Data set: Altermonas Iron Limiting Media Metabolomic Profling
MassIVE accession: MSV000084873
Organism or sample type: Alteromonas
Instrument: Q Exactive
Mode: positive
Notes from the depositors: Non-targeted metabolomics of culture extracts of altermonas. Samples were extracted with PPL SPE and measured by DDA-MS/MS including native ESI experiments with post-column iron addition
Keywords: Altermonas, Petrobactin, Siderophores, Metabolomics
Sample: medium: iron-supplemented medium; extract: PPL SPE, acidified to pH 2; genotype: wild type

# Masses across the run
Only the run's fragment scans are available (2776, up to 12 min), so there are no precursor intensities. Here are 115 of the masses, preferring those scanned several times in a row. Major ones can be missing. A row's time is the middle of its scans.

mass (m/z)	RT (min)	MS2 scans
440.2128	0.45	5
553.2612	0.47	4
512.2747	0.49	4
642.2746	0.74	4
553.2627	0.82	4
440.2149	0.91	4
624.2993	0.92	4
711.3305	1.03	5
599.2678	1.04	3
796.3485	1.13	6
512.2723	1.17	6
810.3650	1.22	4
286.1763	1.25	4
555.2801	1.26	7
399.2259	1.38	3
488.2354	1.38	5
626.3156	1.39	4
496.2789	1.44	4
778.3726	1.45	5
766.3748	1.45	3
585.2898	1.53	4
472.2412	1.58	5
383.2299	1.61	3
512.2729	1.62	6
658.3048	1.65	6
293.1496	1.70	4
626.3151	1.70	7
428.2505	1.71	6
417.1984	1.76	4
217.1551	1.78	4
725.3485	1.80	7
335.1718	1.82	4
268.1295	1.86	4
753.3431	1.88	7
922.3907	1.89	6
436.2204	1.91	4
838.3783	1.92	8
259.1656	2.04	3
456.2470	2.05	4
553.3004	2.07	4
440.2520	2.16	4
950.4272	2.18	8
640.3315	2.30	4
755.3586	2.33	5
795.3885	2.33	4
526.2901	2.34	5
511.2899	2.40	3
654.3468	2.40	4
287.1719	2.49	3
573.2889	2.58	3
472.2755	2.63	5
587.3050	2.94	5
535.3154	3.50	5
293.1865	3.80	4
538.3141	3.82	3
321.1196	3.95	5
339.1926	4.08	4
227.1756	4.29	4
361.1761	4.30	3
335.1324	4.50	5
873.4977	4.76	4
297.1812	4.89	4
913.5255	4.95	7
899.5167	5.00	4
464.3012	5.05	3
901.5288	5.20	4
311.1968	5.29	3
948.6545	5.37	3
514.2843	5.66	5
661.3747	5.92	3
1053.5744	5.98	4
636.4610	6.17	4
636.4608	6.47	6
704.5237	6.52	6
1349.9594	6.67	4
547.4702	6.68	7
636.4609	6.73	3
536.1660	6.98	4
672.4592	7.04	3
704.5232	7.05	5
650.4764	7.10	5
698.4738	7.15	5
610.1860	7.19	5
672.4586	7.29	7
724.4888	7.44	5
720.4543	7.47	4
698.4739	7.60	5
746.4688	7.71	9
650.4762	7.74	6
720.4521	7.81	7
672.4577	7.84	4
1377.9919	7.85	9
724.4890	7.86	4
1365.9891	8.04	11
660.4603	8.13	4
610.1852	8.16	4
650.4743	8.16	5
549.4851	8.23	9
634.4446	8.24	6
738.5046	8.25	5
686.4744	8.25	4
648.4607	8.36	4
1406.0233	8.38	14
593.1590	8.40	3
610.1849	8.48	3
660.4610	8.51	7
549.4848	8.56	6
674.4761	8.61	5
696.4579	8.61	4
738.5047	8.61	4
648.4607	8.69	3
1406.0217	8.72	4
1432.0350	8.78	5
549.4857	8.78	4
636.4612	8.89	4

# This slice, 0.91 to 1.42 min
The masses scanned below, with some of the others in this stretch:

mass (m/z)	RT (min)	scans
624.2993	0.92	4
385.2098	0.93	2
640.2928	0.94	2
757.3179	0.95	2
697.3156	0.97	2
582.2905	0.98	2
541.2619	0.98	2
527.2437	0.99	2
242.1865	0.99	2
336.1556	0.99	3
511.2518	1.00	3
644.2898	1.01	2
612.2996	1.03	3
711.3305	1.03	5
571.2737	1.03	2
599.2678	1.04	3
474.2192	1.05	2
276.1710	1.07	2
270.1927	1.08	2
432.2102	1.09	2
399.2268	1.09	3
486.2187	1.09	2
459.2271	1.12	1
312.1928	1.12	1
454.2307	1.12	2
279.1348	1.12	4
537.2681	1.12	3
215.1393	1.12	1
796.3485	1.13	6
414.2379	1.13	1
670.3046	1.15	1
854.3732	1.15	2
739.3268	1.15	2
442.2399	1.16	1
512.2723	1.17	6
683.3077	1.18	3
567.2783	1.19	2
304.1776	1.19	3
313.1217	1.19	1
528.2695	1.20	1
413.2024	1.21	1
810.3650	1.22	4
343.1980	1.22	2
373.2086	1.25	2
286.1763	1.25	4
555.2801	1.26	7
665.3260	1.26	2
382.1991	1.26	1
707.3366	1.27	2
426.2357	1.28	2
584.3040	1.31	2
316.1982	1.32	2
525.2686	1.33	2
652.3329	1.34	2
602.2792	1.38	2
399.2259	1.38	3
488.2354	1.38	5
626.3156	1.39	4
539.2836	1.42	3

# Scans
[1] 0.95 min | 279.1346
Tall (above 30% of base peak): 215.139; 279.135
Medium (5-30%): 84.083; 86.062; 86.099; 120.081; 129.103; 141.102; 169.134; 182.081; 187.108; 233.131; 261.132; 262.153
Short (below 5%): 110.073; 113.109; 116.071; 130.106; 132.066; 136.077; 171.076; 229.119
Composition C14H19N2O4+; not identified further. A better scan would help confirm this.

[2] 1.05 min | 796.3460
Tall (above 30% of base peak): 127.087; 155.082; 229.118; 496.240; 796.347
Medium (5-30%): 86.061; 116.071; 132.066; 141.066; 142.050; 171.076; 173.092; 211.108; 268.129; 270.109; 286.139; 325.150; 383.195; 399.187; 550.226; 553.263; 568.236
Fragments with one fitting formula: 173.092 C7H13N2O3+, 171.076 C7H11N2O3+, 155.082 C7H11N2O2+, 142.050 C6H8NO3+, 141.066 C6H9N2O2+, 132.066 C5H10NO3+, 127.087 C6H11N2O+, 116.071 C5H10NO2+, 86.061 C4H8NO+.

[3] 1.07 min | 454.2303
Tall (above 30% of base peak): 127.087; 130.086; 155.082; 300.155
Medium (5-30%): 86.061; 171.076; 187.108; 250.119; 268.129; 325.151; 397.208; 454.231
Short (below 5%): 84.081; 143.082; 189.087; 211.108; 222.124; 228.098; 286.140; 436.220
Ion formula probably C20H32N5O7+. Another ion of the same compound would help confirm this. Confidence 0.70.
Fragment ions: 454.231 C20H32N5O7+ precursor | 436.220 C20H30N5O6+ loss of H2O | 397.208 C18H29N4O6+ loss of C2H3NO | 325.151 C14H21N4O5+ | 300.155 C13H22N3O5+ | 268.129 C12H18N3O4+ | 250.119 C12H16N3O3+ | 187.108 C8H15N2O3+ | 171.076 C7H11N2O3+ | 155.082 C7H11N2O2+ | 130.086 C6H12NO2+ | 127.087 C6H11N2O+ | 86.061 C4H8NO+

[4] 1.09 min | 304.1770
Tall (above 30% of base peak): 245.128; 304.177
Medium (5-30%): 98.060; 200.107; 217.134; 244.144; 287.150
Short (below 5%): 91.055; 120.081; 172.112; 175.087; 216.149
Tentatively N=C(N)NCCCC1NC(=O)C(Cc2ccccc2)NC1=O or a related isomer (C15H21N5O2, [M+H]+). Confidence 0.58. Likely class: Carboxylic acids and derivatives.
Fragment ions: 304.177 C15H22N5O2+ precursor | 287.150 C15H19N4O2+ loss of NH3 | 245.128 C14H17N2O2+ loss of CH5N3 | 244.144 C14H18N3O+ loss of CH4N2O | 217.134 C13H17N2O+ loss of C2H5N3O | 200.107 C13H14NO+ | 120.081 C8H10N+ | 98.060 C5H8NO+

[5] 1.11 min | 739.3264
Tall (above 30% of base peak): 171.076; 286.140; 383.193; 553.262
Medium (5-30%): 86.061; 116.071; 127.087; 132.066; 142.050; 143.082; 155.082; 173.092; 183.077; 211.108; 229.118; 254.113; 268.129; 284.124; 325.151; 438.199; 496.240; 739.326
Likely formula C31H46N8O13 ([M+H]+, ion C31H47N8O13+). Confidence 0.74.
Fragment ions: 739.326 C31H47N8O13+ precursor | 286.140 C12H20N3O5+ | 284.124 C12H18N3O5+ | 268.129 C12H18N3O4+ | 254.113 C11H16N3O4+ | 229.118 C10H17N2O4+ | 211.108 C10H15N2O3+ | 183.077 C8H11N2O3+ | 173.092 C7H13N2O3+ | 171.076 C7H11N2O3+ | 155.082 C7H11N2O2+ | 143.082 C6H11N2O2+ | 142.050 C6H8NO3+ | 132.066 C5H10NO3+ | 127.087 C6H11N2O+ | 116.071 C5H10NO2+ | 86.061 C4H8NO+

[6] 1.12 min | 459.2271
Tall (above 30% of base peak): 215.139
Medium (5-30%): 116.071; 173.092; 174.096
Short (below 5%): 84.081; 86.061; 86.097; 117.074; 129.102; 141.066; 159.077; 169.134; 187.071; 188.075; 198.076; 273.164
Fragments with one fitting formula: 173.092 C7H13N2O3+, 116.071 C5H10NO2+.

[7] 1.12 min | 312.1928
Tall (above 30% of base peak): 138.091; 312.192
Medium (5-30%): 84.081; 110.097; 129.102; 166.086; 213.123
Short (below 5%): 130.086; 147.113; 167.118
Ion formula probably C15H26N3O4+. Confidence 0.58.
Fragment ions: 312.192 C15H26N3O4+ precursor | 213.123 C10H17N2O3+ loss of C5H9NO | 167.118 C9H15N2O+ | 166.086 C9H12NO2+ | 147.113 C6H15N2O2+ | 138.091 C8H12NO+ | 129.102 C6H13N2O+ | 110.097 C7H12N+ | 84.081 C5H10N+
Possible structures for C15H25N3O4 [M+H]+ (probability): NCCCCC(NC(=O)C1CCCN1C(=O)C1CC1)C(=O)O (in silico) (0.12) | none of these (0.88)

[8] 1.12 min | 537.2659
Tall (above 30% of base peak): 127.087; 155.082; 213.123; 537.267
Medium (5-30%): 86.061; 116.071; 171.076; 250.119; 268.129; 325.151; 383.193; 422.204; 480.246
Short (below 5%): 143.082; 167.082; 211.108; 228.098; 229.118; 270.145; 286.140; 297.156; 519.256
Likely formula C24H36N6O8 ([M+H]+, ion C24H37N6O8+). Confidence 1.00. Likely class: Carboxylic acids and derivatives.
Fragment ions: 537.267 C24H37N6O8+ precursor | 480.246 C22H34N5O7+ loss of C2H3NO | 422.204 C19H28N5O6+ | 383.193 C17H27N4O6+ | 325.151 C14H21N4O5+ | 268.129 C12H18N3O4+ | 250.119 C12H16N3O3+ | 213.123 C10H17N2O3+ | 171.076 C7H11N2O3+ | 155.082 C7H11N2O2+ | 127.087 C6H11N2O+ | 116.071 C5H10NO2+ | 86.061 C4H8NO+

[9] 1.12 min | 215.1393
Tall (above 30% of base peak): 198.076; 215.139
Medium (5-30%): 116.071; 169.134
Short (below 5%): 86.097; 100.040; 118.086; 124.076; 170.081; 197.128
Likely formula C10H18N2O3 ([M+H]+, ion C10H19N2O3+).

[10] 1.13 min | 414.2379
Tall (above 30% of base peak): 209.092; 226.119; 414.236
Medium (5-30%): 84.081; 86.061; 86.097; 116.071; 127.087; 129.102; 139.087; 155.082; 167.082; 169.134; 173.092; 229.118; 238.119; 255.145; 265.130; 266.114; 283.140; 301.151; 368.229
Ranked ion formulas (unconfirmed): C23H32N3O4+, score 0.60. Top candidate: [M+H]+ of C23H31N3O4. Assuming C23H32N3O4+: assigned product ions: 266.114 C12H16N3O4+, 238.119 C11H16N3O3+, 229.118 C10H17N2O4+, 226.119 C10H16N3O3+, 209.092 C10H13N2O3+, 173.092 C7H13N2O3+, 169.134 C9H17N2O+, 167.082 C8H11N2O2+, 155.082 C7H11N2O2+, 139.087 C7H11N2O+, 129.102 C6H13N2O+, 127.087 C6H11N2O+, 116.071 C5H10NO2+, 86.097 C5H12N+, 86.061 C4H8NO+, 84.081 C5H10N+.

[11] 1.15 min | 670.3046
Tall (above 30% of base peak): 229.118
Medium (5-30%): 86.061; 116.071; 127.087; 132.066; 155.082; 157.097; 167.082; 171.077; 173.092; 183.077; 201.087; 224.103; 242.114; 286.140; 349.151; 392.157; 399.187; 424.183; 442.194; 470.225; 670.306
Fragments with one fitting formula: 173.092 C7H13N2O3+, 171.077 C7H11N2O3+, 167.082 C8H11N2O2+, 157.097 C7H13N2O2+, 155.082 C7H11N2O2+, 132.066 C5H10NO3+, 127.087 C6H11N2O+, 116.071 C5H10NO2+, 86.061 C4H8NO+. Ranked ion formulas (unconfirmed): C27H48N3O16+, score 0.15.

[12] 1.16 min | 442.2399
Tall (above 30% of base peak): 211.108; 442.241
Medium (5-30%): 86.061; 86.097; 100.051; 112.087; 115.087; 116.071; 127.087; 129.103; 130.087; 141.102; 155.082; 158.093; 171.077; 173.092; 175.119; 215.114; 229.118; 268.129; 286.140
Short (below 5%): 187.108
Fragments with one fitting formula: 173.092 C7H13N2O3+, 171.077 C7H11N2O3+, 158.093 C6H12N3O2+, 155.082 C7H11N2O2+, 141.102 C7H13N2O+, 130.087 C6H12NO2+, 129.103 C6H13N2O+, 127.087 C6H11N2O+, 116.071 C5H10NO2+, 115.087 C5H11N2O+, 86.097 C5H12N+, 86.061 C4H8NO+.

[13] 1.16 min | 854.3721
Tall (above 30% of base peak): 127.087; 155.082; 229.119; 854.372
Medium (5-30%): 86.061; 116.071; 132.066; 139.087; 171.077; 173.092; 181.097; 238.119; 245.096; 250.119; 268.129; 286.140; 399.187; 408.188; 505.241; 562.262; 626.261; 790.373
Tentatively CSCCC(NC(=O)C1CC(O)CN1C(=O)CNC(=O)C1CCCN1C(=O)C1CC(O)CN1)C(=O)NCC(=O)N1CC(O)CC1C(=O)N1CCCC1C(=O)NCC(=O)O or a related isomer (C36H55N9O13S, [M+H]+). Confidence 0.51.
Fragment ions: 854.372 C36H56N9O13S+ precursor | 790.373 C35H52N9O12+ loss of CH4OS | 173.092 C7H13N2O3+ | 171.077 C7H11N2O3+ | 155.082 C7H11N2O2+ | 139.087 C7H11N2O+ | 132.066 C5H10NO3+ | 127.087 C6H11N2O+ | 116.071 C5H10NO2+ | 86.061 C4H8NO+

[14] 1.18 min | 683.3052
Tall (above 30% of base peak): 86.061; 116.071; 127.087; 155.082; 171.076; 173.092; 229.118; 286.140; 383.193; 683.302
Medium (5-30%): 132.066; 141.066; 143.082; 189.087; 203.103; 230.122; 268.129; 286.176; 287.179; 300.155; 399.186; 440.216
Fragments with one fitting formula: 173.092 C7H13N2O3+, 171.076 C7H11N2O3+, 155.082 C7H11N2O2+, 143.082 C6H11N2O2+, 141.066 C6H9N2O2+, 132.066 C5H10NO3+, 127.087 C6H11N2O+, 116.071 C5H10NO2+, 86.061 C4H8NO+.

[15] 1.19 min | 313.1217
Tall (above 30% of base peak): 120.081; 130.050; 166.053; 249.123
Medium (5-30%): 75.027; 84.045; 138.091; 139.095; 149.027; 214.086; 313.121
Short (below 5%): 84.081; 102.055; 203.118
Tentatively CS(=O)CCC(NC(=O)C(N)Cc1ccccc1)C(=O)O or a related isomer (C14H20N2O4S, [M+H]+). Confidence 0.68. Likely class: Carboxylic acids and derivatives.
Fragment ions: 313.121 C14H21N2O4S+ precursor | 249.123 C13H17N2O3+ loss of CH4OS | 214.086 C13H12NO2+ | 166.053 C5H12NO3S+ | 149.027 C5H9O3S+ | 138.091 C8H12NO+ | 130.050 C5H8NO3+ | 120.081 C8H10N+ | 84.045 C4H6NO+ | 75.027 C3H7S+

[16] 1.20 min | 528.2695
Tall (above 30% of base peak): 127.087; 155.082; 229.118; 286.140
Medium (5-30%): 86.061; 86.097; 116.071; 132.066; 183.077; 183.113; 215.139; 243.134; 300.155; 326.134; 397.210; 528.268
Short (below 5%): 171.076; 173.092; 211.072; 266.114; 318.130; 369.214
Fragments with one fitting formula: 155.082 C7H11N2O2+, 132.066 C5H10NO3+, 127.087 C6H11N2O+, 116.071 C5H10NO2+, 86.097 C5H12N+, 86.061 C4H8NO+. Ranked ion formulas (unconfirmed): C28H38N3O7+, score 0.09.

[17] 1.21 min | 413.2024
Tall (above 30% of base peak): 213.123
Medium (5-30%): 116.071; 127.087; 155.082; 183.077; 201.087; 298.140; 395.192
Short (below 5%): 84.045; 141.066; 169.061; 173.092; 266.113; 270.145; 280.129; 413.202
Fragments with one fitting formula: 155.082 C7H11N2O2+, 127.087 C6H11N2O+, 116.071 C5H10NO2+. Ranked ion formulas (unconfirmed): C18H29N4O7+, score 0.16.

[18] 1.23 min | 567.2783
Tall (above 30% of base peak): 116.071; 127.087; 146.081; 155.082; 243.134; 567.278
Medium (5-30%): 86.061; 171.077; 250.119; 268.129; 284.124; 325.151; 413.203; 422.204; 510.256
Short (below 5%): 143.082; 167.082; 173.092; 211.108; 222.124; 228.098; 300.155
Ion formula probably C25H39N6O9+. Another ion of the same compound would help confirm this. Confidence 0.69.
Fragment ions: 567.278 C25H39N6O9+ precursor | 510.256 C23H36N5O8+ loss of C2H3NO | 422.204 C19H28N5O6+ | 413.203 C18H29N4O7+ | 300.155 C13H22N3O5+ | 284.124 C12H18N3O5+ | 268.129 C12H18N3O4+ | 250.119 C12H16N3O3+ | 243.134 C11H19N2O4+ | 173.092 C7H13N2O3+ | 171.077 C7H11N2O3+ | 155.082 C7H11N2O2+ | 146.081 C6H12NO3+ | 127.087 C6H11N2O+ | 116.071 C5H10NO2+ | 86.061 C4H8NO+

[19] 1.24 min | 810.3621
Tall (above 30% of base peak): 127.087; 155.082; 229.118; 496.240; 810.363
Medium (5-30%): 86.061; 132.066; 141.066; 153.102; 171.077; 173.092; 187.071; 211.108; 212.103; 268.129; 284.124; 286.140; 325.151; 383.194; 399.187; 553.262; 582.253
Ion formula probably C34H52N9O14+. Confidence 0.56.
Fragment ions: 810.363 C34H52N9O14+ precursor | 286.140 C12H20N3O5+ | 284.124 C12H18N3O5+ | 268.129 C12H18N3O4+ | 229.118 C10H17N2O4+ | 212.103 C9H14N3O3+ | 211.108 C10H15N2O3+ | 187.071 C7H11N2O4+ | 173.092 C7H13N2O3+ | 171.077 C7H11N2O3+ | 155.082 C7H11N2O2+ | 153.102 C8H13N2O+ | 141.066 C6H9N2O2+ | 132.066 C5H10NO3+ | 127.087 C6H11N2O+ | 86.061 C4H8NO+

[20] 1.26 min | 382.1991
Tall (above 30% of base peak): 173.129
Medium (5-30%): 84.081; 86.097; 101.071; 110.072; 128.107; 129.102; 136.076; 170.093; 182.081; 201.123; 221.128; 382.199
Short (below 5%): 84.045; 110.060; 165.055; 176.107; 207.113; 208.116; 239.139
Tentatively Thr-Val-Tyr, CC(C)C(NC(=O)C(N)C(C)O)C(=O)NC(Cc1ccc(O)cc1)C(=O)O or a related isomer (C18H27N3O6, [M+H]+). Confidence 0.52.
Fragment ions: 382.199 C18H28N3O6+ precursor | 221.128 C12H17N2O2+ | 207.113 C11H15N2O2+ | 201.123 C9H17N2O3+ | 182.081 C9H12NO3+ | 173.129 C8H17N2O2+ | 170.093 C7H12N3O2+ | 165.055 C9H9O3+ | 136.076 C8H10NO+ | 129.102 C6H13N2O+ | 128.107 C7H14NO+ | 110.072 C5H8N3+ | 110.060 C6H8NO+ | 101.071 C4H9N2O+ | 86.097 C5H12N+ | 84.081 C5H10N+
Possible structures for C18H27N3O6 [M+H]+ (probability): Thr-Val-Tyr, CC(C)C(NC(=O)C(N)C(C)O)C(=O)NC(Cc1ccc(O)cc1)C(=O)O (0.39) | none of these (0.61)

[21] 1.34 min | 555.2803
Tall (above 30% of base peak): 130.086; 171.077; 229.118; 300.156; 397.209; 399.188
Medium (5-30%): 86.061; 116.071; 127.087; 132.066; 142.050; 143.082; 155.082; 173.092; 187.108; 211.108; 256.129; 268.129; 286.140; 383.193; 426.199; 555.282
Likely formula C24H38N6O9 ([M+H]+, ion C24H39N6O9+). A better scan would help confirm this. Confidence 0.85.
Fragment ions: 555.282 C24H39N6O9+ precursor | 426.199 C18H28N5O7+ | 399.188 C17H27N4O7+ | 397.209 C18H29N4O6+ | 383.193 C17H27N4O6+ | 300.156 C13H22N3O5+ | 286.140 C12H20N3O5+ | 268.129 C12H18N3O4+ | 256.129 C11H18N3O4+ | 229.118 C10H17N2O4+ | 211.108 C10H15N2O3+ | 187.108 C8H15N2O3+ | 173.092 C7H13N2O3+ | 171.077 C7H11N2O3+ | 155.082 C7H11N2O2+ | 143.082 C6H11N2O2+ | 142.050 C6H8NO3+ | 132.066 C5H10NO3+ | 130.086 C6H12NO2+ | 127.087 C6H11N2O+ | 116.071 C5H10NO2+ | 86.061 C4H8NO+
Possible structures for C24H38N6O9 [M+H]+ (probability): CC(C)C(NC(=O)CN)C(=O)N1CC(O)CC1C(=O)NCC(=O)N1CCCC1C(=O)N1CC(O)CC1C(=O)O (in silico) (0.11) | none of these (0.89)

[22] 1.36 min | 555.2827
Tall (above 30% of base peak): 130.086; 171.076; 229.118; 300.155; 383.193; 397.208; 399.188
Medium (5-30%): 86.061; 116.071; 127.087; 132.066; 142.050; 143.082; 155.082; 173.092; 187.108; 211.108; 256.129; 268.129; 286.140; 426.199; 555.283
Fragments with one fitting formula: 173.092 C7H13N2O3+, 171.076 C7H11N2O3+, 155.082 C7H11N2O2+, 143.082 C6H11N2O2+, 142.050 C6H8NO3+, 132.066 C5H10NO3+, 130.086 C6H12NO2+, 127.087 C6H11N2O+, 116.071 C5H10NO2+, 86.061 C4H8NO+. Ranked ion formulas (unconfirmed): C29H39N4O7+, score 0.21.

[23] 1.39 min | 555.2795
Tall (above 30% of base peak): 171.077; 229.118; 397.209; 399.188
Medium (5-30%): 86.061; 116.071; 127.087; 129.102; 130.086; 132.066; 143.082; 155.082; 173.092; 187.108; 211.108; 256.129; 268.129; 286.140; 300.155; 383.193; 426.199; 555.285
Likely formula C24H38N6O9 ([M+H]+, ion C24H39N6O9+). A better scan would help confirm this. Confidence 0.82.
Fragment ions: 555.285 C24H39N6O9+ precursor | 426.199 C18H28N5O7+ | 399.188 C17H27N4O7+ | 397.209 C18H29N4O6+ | 383.193 C17H27N4O6+ | 300.155 C13H22N3O5+ | 286.140 C12H20N3O5+ | 268.129 C12H18N3O4+ | 256.129 C11H18N3O4+ | 229.118 C10H17N2O4+ | 211.108 C10H15N2O3+ | 187.108 C8H15N2O3+ | 173.092 C7H13N2O3+ | 171.077 C7H11N2O3+ | 155.082 C7H11N2O2+ | 143.082 C6H11N2O2+ | 132.066 C5H10NO3+ | 130.086 C6H12NO2+ | 129.102 C6H13N2O+ | 127.087 C6H11N2O+ | 116.071 C5H10NO2+ | 86.061 C4H8NO+
Possible structures for C24H38N6O9 [M+H]+ (probability): CC(C)C(NC(=O)CN)C(=O)N1CC(O)CC1C(=O)NCC(=O)N1CCCC1C(=O)N1CC(O)CC1C(=O)O (in silico) (0.11) | none of these (0.89)

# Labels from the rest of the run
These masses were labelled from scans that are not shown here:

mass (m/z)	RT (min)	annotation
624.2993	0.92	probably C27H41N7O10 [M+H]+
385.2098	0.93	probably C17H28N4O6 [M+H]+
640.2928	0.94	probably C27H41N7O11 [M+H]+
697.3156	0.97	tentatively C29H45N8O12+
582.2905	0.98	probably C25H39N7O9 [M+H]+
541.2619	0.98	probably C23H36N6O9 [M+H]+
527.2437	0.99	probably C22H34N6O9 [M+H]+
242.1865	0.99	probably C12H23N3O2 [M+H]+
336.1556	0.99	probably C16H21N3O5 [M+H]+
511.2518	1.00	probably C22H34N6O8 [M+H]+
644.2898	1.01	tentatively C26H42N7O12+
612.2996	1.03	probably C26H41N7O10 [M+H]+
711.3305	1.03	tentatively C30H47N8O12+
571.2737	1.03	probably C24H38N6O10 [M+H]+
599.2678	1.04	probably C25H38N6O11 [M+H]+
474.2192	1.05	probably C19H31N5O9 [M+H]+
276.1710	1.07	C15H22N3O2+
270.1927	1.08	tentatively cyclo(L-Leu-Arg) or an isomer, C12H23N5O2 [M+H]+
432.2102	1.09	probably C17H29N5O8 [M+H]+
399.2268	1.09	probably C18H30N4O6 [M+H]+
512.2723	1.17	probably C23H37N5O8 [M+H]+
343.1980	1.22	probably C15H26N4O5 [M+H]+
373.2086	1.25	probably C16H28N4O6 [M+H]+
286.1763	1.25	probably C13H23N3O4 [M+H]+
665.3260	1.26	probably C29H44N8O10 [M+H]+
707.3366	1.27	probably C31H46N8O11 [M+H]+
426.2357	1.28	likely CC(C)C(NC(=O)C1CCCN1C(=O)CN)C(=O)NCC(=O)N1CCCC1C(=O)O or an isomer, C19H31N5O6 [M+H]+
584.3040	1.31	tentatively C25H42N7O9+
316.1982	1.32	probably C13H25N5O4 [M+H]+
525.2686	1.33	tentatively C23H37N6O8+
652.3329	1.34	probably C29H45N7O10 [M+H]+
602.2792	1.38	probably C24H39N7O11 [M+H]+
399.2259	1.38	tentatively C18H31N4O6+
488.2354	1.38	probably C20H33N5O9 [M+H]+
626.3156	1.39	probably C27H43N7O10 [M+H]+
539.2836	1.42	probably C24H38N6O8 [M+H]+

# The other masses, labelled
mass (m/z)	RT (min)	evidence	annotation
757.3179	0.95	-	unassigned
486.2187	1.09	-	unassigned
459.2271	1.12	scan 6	unassigned
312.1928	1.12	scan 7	tentatively C15H26N3O4+
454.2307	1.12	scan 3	tentatively C20H32N5O7+
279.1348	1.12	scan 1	probably C14H19N2O4+
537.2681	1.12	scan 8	probably C24H36N6O8 [M+H]+
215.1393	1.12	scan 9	probably C10H18N2O3 [M+H]+
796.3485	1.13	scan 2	unassigned
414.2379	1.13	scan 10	unassigned
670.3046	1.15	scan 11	unassigned
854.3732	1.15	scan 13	tentatively CSCCC(NC(=O)C1CC(O)CN1C(=O)CNC(=O)C1CCCN1C(=O)C1CC(O)CN1)C(=O)NCC(=O)N1CC(O)CC1C(=O)N1CCCC1C(=O)NCC(=O)O or an isomer, C36H55N9O13S [M+H]+
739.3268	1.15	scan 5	probably C31H46N8O13 [M+H]+
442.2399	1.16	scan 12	unassigned
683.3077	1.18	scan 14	unassigned
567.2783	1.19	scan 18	tentatively C25H39N6O9+
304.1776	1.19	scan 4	tentatively N=C(N)NCCCC1NC(=O)C(Cc2ccccc2)NC1=O or an isomer, C15H21N5O2 [M+H]+
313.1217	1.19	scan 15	tentatively CS(=O)CCC(NC(=O)C(N)Cc1ccccc1)C(=O)O or an isomer, C14H20N2O4S [M+H]+
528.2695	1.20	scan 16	unassigned
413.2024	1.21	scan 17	unassigned
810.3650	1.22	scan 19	tentatively C34H52N9O14+
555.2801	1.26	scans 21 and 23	probably C24H38N6O9 [M+H]+
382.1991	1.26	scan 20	tentatively Thr-Val-Tyr or an isomer, C18H27N3O6 [M+H]+